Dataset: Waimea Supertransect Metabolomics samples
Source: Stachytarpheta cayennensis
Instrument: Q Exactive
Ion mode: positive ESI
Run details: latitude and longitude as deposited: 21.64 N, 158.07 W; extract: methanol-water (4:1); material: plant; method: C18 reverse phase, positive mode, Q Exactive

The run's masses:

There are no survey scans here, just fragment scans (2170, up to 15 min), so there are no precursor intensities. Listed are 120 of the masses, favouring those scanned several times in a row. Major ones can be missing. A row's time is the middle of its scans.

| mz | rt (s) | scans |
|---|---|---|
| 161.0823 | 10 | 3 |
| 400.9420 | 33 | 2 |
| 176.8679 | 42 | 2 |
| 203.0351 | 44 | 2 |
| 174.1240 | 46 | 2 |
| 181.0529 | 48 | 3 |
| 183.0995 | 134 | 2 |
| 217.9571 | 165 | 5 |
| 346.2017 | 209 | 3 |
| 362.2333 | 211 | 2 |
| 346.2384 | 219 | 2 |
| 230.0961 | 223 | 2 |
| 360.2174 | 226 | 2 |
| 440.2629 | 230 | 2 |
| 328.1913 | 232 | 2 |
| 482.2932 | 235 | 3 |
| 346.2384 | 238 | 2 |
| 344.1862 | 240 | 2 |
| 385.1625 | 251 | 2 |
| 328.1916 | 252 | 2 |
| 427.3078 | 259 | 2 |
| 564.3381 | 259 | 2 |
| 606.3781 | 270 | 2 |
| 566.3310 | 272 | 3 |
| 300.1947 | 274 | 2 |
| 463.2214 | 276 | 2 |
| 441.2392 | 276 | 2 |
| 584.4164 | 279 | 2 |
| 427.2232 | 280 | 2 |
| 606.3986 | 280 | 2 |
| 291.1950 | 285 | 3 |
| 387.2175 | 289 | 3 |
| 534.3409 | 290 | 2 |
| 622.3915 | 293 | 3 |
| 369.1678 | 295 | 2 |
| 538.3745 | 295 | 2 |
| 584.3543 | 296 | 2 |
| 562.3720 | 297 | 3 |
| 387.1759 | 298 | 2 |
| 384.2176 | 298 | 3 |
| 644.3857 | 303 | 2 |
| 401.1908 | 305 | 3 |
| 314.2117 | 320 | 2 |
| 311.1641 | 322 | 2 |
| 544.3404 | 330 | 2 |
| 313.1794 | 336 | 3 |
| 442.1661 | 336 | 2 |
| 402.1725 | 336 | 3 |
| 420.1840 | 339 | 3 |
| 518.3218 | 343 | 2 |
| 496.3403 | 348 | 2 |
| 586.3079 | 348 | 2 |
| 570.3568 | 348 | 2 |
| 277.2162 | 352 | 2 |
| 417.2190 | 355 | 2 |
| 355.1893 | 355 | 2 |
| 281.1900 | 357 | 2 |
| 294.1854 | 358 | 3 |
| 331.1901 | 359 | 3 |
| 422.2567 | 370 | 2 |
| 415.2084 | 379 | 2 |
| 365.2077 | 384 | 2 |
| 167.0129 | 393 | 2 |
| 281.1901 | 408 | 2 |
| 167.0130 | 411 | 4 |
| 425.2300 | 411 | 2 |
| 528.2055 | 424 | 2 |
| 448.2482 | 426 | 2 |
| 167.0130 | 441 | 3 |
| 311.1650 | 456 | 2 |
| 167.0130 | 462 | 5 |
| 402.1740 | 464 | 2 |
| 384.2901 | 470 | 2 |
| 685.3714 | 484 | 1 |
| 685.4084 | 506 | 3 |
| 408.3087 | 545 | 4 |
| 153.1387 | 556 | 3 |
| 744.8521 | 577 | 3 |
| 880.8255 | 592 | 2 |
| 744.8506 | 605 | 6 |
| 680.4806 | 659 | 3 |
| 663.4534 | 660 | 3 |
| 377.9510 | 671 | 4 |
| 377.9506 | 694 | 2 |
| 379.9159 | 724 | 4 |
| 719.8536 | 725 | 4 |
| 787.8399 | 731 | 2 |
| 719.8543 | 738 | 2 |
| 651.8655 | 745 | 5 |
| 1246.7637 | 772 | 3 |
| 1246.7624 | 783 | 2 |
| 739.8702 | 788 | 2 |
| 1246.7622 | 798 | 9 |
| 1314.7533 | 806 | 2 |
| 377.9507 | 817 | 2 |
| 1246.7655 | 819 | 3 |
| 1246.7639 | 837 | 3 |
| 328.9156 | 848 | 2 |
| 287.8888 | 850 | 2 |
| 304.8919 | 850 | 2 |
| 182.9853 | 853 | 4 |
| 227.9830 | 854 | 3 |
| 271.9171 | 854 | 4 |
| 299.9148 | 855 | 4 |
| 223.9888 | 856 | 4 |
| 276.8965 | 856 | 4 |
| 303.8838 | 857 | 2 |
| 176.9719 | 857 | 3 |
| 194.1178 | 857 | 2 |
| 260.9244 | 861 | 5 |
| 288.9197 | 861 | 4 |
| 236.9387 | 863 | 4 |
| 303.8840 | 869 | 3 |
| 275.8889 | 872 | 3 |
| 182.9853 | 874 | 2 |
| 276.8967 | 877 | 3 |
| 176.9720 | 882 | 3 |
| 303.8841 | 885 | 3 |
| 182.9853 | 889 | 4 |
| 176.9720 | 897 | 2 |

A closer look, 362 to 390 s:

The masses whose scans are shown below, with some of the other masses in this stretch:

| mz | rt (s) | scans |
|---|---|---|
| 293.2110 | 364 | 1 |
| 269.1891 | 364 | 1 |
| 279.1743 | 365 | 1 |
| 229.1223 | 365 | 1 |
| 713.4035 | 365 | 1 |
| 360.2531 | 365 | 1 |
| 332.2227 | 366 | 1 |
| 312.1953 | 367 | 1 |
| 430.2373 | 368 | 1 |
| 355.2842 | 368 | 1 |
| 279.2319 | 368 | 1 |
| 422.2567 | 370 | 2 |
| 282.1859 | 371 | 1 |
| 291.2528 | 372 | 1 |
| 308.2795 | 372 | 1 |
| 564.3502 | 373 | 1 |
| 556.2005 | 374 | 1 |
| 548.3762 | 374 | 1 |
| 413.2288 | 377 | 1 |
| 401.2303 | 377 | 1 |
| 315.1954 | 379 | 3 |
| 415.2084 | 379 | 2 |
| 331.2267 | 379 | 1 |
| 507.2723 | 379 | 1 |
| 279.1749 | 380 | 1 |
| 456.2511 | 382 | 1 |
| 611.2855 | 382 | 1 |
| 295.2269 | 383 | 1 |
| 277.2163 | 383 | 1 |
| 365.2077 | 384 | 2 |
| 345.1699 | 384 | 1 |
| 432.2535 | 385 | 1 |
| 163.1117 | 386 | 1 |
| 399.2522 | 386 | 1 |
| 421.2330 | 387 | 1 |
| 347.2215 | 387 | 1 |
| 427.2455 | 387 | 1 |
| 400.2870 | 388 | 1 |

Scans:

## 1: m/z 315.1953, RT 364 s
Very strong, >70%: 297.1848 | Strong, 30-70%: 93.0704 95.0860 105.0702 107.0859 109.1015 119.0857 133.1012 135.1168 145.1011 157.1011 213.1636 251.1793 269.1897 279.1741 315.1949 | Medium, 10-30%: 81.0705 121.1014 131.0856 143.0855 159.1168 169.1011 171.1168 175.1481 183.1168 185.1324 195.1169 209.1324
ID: Peaks explained: 297.1848 C20H25O2+, 269.1897 C19H25O+, 251.1793 C19H23+, 119.0857 C9H11+, 105.0702 C8H9+, 95.0860 C7H11+. Ion formula C20H27O3+; adduct and structure open.

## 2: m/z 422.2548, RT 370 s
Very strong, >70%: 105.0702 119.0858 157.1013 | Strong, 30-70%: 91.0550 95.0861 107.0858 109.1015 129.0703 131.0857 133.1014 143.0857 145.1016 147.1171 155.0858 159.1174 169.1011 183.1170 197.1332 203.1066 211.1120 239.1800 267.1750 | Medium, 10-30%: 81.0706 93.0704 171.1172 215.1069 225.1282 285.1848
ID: Best ion formula, uncertain: C23H36NO6+. This ion alone may not settle the call.

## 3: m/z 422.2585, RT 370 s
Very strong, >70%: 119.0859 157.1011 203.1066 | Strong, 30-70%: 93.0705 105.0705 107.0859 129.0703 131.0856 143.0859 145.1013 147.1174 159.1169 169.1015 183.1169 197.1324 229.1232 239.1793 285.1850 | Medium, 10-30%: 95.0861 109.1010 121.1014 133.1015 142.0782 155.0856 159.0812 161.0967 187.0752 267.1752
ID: Small ions: 159.1169 C12H15+, 157.1011 C12H13+, 147.1174 C11H15+, 131.0856 C10H11+, 119.0859 C9H11+. Ranked ion formulas (unconfirmed): C20H40NO6S+ 0.27.

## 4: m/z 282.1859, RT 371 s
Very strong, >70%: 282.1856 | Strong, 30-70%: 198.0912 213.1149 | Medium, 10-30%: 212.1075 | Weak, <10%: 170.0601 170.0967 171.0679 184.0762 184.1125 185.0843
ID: Assigned product ions: 212.1075 C14H14NO+, 198.0912 C13H12NO+, 184.1125 C13H14N+, 184.0762 C12H10NO+, 170.0967 C12H12N+, 170.0601 C11H8NO+. Ion C19H24NO+, likely [M+H]+ of C19H23NO; structure open.

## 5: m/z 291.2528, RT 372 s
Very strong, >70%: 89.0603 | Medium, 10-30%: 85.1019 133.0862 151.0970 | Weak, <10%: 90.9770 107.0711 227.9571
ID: Assigned ions: 151.0970 C6H15O4+, 107.0711 C4H11O3+, 85.1019 C6H13+. Ion C16H35O4+, likely [M+H]+ of C16H34O4; structure open. Likely class: Organooxygen compounds.

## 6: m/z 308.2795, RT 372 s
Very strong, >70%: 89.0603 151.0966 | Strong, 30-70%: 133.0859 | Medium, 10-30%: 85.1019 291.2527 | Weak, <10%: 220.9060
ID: Elutes with scan 5, and the two masses fit one molecule, C16H34O4, as [M+H]+ there and [M+NH4]+ here. Losses from the precursor: NH3 to 291.2527. Fragment formulas: 291.2527 C16H35O4+, 151.0966 C6H15O4+, 85.1019 C6H13+. [M+NH4]+ of C16H34O4; a weak lead is 2-[2-(2-decoxyethoxy)ethoxy]ethanol, CCCCCCCCCCOCCOCCOCCO or something close to it. Likely class: Organooxygen compounds.

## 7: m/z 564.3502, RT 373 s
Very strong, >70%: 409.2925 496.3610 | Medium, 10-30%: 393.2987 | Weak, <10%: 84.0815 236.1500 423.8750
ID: Small ions: 84.0815 C5H10N+. Ranked ion formulas (unconfirmed): C29H51NNaO8+ 0.13.

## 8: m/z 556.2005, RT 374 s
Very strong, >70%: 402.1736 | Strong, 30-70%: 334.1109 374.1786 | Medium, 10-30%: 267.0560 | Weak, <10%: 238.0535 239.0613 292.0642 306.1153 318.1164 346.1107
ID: Ranked ion formulas (unconfirmed): C29H34NO8S+ 0.62. Top candidate: [M+H]+ of C29H33NO8S. If C29H34NO8S+: fragment formulas: 402.1736 C22H28NO4S+, 374.1786 C21H28NO3S+, 346.1107 C18H20NO4S+, 334.1109 C17H20NO4S+, 318.1164 C17H20NO3S+, 238.0535 C11H12NO3S+.

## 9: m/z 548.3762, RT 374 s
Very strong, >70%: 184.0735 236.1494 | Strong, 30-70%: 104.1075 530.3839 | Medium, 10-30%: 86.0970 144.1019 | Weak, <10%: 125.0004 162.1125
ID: Small ions: 104.1075 C5H14NO+, 86.0970 C5H12N+. Often a marker: 104.1075 (choline); isomers are possible.

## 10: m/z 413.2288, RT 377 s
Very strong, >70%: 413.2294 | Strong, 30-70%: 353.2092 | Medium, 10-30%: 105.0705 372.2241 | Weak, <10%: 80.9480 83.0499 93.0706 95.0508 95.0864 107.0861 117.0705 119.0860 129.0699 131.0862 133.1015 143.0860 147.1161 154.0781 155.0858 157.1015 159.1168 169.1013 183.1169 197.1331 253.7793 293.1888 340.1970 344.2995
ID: Losses from the precursor: C2H4O2 to 353.2092. Assigned ions: 353.2092 C21H30NaO3+, 293.1888 C19H26NaO+, 143.0860 C11H11+, 105.0705 C8H9+. Best ion formula, uncertain: C23H34NaO5+.
Ranked candidates for C23H34O5 [M+Na]+: CC(=O)OCC12CCC(OC(C)=O)CC1=CCC1C2CCC2(C)C(O)CCC12, p=17% | CC(=O)OC1CCC2(CO)C(=CCC3C2CCC2(C)C(OC(C)=O)CCC32)C1, p=8% | CC=C1C(C2(C)CCCC(C)(C)C2)=CCC2C(OC(C)=O)OC(OC(C)=O)C12, p=7% | not listed, p=68%

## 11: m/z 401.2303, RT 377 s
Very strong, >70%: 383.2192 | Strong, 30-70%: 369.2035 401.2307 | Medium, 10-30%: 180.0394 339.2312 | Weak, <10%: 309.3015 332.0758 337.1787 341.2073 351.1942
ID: Peaks explained: 383.2192 C22H32NaO4+, 369.2035 C21H30NaO4+, 339.2312 C21H32NaO2+. Ion C22H34NaO5+, likely [M+Na]+ of C22H34O5; structure open.

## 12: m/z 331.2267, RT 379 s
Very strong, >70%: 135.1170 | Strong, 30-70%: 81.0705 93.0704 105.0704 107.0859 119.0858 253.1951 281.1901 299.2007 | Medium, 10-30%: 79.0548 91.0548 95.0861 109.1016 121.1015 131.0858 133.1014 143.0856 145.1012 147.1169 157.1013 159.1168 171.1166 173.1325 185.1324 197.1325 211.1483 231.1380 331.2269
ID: Assigned product ions: 135.1170 C10H15+, 107.0859 C8H11+, 93.0704 C7H9+. Ion formula C21H31O3+; adduct and structure open.

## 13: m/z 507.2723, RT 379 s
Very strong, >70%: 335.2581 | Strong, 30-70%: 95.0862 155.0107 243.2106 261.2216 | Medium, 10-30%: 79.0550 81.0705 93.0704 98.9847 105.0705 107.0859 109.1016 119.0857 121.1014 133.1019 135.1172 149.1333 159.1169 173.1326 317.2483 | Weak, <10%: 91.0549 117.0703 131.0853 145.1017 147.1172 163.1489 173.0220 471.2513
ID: Peaks explained: 335.2581 C21H35O3+, 261.2216 C18H29O+. Likely the lipid LPG 18:3 (C24H43O9P, [M+H]+).

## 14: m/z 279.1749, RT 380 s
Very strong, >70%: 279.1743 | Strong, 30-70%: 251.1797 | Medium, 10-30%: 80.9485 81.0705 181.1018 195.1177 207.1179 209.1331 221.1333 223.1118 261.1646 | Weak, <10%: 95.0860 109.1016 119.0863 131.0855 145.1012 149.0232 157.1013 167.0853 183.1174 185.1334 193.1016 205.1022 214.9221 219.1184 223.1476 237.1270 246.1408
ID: Losses from the precursor: H2O to 261.1646, CO to 251.1797, C4H8 to 223.1118. Assigned product ions: 251.1797 C19H23+, 209.1331 C16H17+. Best ion formula, uncertain: C20H23O+.

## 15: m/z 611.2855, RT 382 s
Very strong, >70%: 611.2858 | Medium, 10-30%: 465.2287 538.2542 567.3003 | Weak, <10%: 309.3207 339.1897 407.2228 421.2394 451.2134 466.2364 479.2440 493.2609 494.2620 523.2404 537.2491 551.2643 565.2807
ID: Peaks explained: 567.3003 C34H39N4O4+, 565.2807 C34H37N4O4+, 537.2491 C32H33N4O4+. Ion C35H39N4O6+, likely [M+H]+ of C35H38N4O6; structure open.
Ranked candidates for C35H38N4O6 [M+H]+: CCC1=C(C)C2=NC1=CC1=NC(=C(CC(=O)OC)C3=NC(=CC4=NC(=C2)C(CC)=C4C)C(C)C3CCC(=O)O)C(C(=O)O)=C1C (in silico), p=6% | CCC1c2cc3[nH]c4c(c3C)C(=O)C(C(=O)O)c4c3nc(cc4[nH]c(cc(n2)C1C)c(C(C)=O)c4C)C(C)C3CCC(=O)OC, p=6% | not listed, p=88%

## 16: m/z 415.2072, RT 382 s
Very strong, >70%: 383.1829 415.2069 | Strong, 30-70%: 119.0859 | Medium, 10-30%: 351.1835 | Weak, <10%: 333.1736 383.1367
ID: Losses from the precursor: CH4O to 383.1829. Small ions: 119.0859 C9H11+.

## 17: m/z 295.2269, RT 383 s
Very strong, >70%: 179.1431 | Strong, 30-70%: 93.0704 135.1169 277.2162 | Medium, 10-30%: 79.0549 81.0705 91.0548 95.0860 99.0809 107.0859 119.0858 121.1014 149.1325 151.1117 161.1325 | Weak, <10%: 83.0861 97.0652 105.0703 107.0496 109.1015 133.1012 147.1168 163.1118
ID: Fragments: 179.1431 C12H19O+, 135.1169 C10H15+. [M+H]+ of FA 18:3;O, C18H30O3; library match, given at the level the spectrum supports.

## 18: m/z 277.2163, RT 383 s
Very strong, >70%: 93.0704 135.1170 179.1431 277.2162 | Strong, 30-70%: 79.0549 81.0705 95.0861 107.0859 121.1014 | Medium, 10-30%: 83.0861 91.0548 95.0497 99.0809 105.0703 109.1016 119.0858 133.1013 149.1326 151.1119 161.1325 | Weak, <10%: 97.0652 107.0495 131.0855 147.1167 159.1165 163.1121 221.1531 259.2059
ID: Comes out with scan 17, and the two masses fit one molecule, C18H30O3, as [M+H]+ there and [M+H-H2O]+ here. So this ion is probably C18H29O2+.

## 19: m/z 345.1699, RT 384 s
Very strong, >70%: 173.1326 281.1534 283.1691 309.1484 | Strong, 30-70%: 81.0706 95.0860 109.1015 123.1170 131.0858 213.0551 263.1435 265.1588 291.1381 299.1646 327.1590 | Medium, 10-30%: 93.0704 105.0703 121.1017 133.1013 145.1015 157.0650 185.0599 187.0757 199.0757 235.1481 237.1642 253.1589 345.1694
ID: Fragments: 327.1590 C20H23O4+, 309.1484 C20H21O3+, 283.1691 C19H23O2+, 281.1534 C19H21O2+, 173.1326 C13H17+, 109.1015 C8H13+. Ion formula C20H25O5+; adduct and structure open.

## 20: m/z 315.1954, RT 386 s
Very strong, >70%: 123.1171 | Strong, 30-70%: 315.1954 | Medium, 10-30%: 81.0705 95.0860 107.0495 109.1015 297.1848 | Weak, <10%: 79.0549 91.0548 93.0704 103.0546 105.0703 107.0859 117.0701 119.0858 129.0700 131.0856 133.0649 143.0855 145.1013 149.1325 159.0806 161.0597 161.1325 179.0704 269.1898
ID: Assigned product ions: 123.1171 C9H15+, 81.0705 C6H9+. Ion formula C20H27O3+; adduct and structure open.

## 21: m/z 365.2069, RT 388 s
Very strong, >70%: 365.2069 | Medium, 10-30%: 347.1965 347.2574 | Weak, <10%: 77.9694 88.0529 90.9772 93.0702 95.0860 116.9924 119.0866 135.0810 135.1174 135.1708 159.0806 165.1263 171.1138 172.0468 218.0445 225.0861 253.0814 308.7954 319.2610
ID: Losses from the precursor: H2O to 347.1965. Small ions: 135.1174 C10H15+, 135.0810 C9H11O+, 119.0866 C9H11+, 95.0860 C7H11+, 93.0702 C7H9+.

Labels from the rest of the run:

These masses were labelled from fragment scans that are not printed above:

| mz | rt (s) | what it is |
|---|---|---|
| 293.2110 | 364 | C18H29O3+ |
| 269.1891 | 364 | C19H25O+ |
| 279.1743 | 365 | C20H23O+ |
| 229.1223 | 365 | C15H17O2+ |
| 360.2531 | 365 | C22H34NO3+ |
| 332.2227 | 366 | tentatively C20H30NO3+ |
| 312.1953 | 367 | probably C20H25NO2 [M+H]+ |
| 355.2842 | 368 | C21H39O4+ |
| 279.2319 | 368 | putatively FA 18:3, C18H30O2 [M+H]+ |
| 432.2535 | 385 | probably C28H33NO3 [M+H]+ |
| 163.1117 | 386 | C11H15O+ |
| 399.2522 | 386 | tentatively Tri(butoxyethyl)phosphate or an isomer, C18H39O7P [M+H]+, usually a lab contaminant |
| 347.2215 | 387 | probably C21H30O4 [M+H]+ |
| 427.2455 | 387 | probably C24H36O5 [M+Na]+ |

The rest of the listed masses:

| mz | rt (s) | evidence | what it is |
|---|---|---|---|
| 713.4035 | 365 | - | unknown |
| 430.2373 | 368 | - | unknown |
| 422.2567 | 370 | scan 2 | tentatively C23H36NO6+ |
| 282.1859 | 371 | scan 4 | probably C19H23NO [M+H]+ |
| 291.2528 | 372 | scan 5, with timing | probably [M+H]+ of the molecule that gives 308.2795 (tentatively 2-[2-(2-decoxyethoxy)ethoxy]ethanol or an isomer), usually a lab contaminant |
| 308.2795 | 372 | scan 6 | tentatively 2-[2-(2-decoxyethoxy)ethoxy]ethanol or an isomer, C16H34O4 [M+NH4]+, usually a lab contaminant |
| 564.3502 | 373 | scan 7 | unknown |
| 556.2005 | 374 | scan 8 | unknown |
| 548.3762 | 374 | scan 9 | unknown |
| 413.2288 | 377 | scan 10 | tentatively C23H34NaO5+ |
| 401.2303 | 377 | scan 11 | probably C22H34O5 [M+Na]+ |
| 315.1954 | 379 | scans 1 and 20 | C20H27O3+ |
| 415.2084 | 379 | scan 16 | unknown |
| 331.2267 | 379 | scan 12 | C21H31O3+ |
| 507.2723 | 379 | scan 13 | likely LPG 18:3, C24H43O9P [M+H]+ |
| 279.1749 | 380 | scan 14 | tentatively C20H23O+ |
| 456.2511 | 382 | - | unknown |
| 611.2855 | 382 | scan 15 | probably C35H38N4O6 [M+H]+ |
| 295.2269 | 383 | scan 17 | putatively FA 18:3;O, C18H30O3 [M+H]+ |
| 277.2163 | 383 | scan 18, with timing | probably [M+H-H2O]+ of the molecule that gives 295.2269 (putatively FA 18:3;O) |
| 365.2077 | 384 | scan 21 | unknown |
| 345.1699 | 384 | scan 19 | C20H25O5+ |
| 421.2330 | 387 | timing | probably [M+Na]+ of the molecule that gives 399.2522 (tentatively Tri(butoxyethyl)phosphate or an isomer), usually a lab contaminant |
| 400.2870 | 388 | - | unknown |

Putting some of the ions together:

- At 372 s, 2 masses probably come from one molecule, tentatively 2-[2-(2-decoxyethoxy)ethoxy]ethanol or an isomer (C16H34O4), usually a lab contaminant: 308.2795 [M+NH4]+ and 291.2528 [M+H]+.
- At 383 s, 2 masses probably come from one molecule, putatively FA 18:3;O (C18H30O3): 295.2269 [M+H]+ and 277.2163 [M+H-H2O]+.
- At 386 s, 2 masses probably come from one molecule, tentatively Tri(butoxyethyl)phosphate or an isomer (C18H39O7P), usually a lab contaminant: 399.2522 [M+H]+ and 421.2330 [M+Na]+.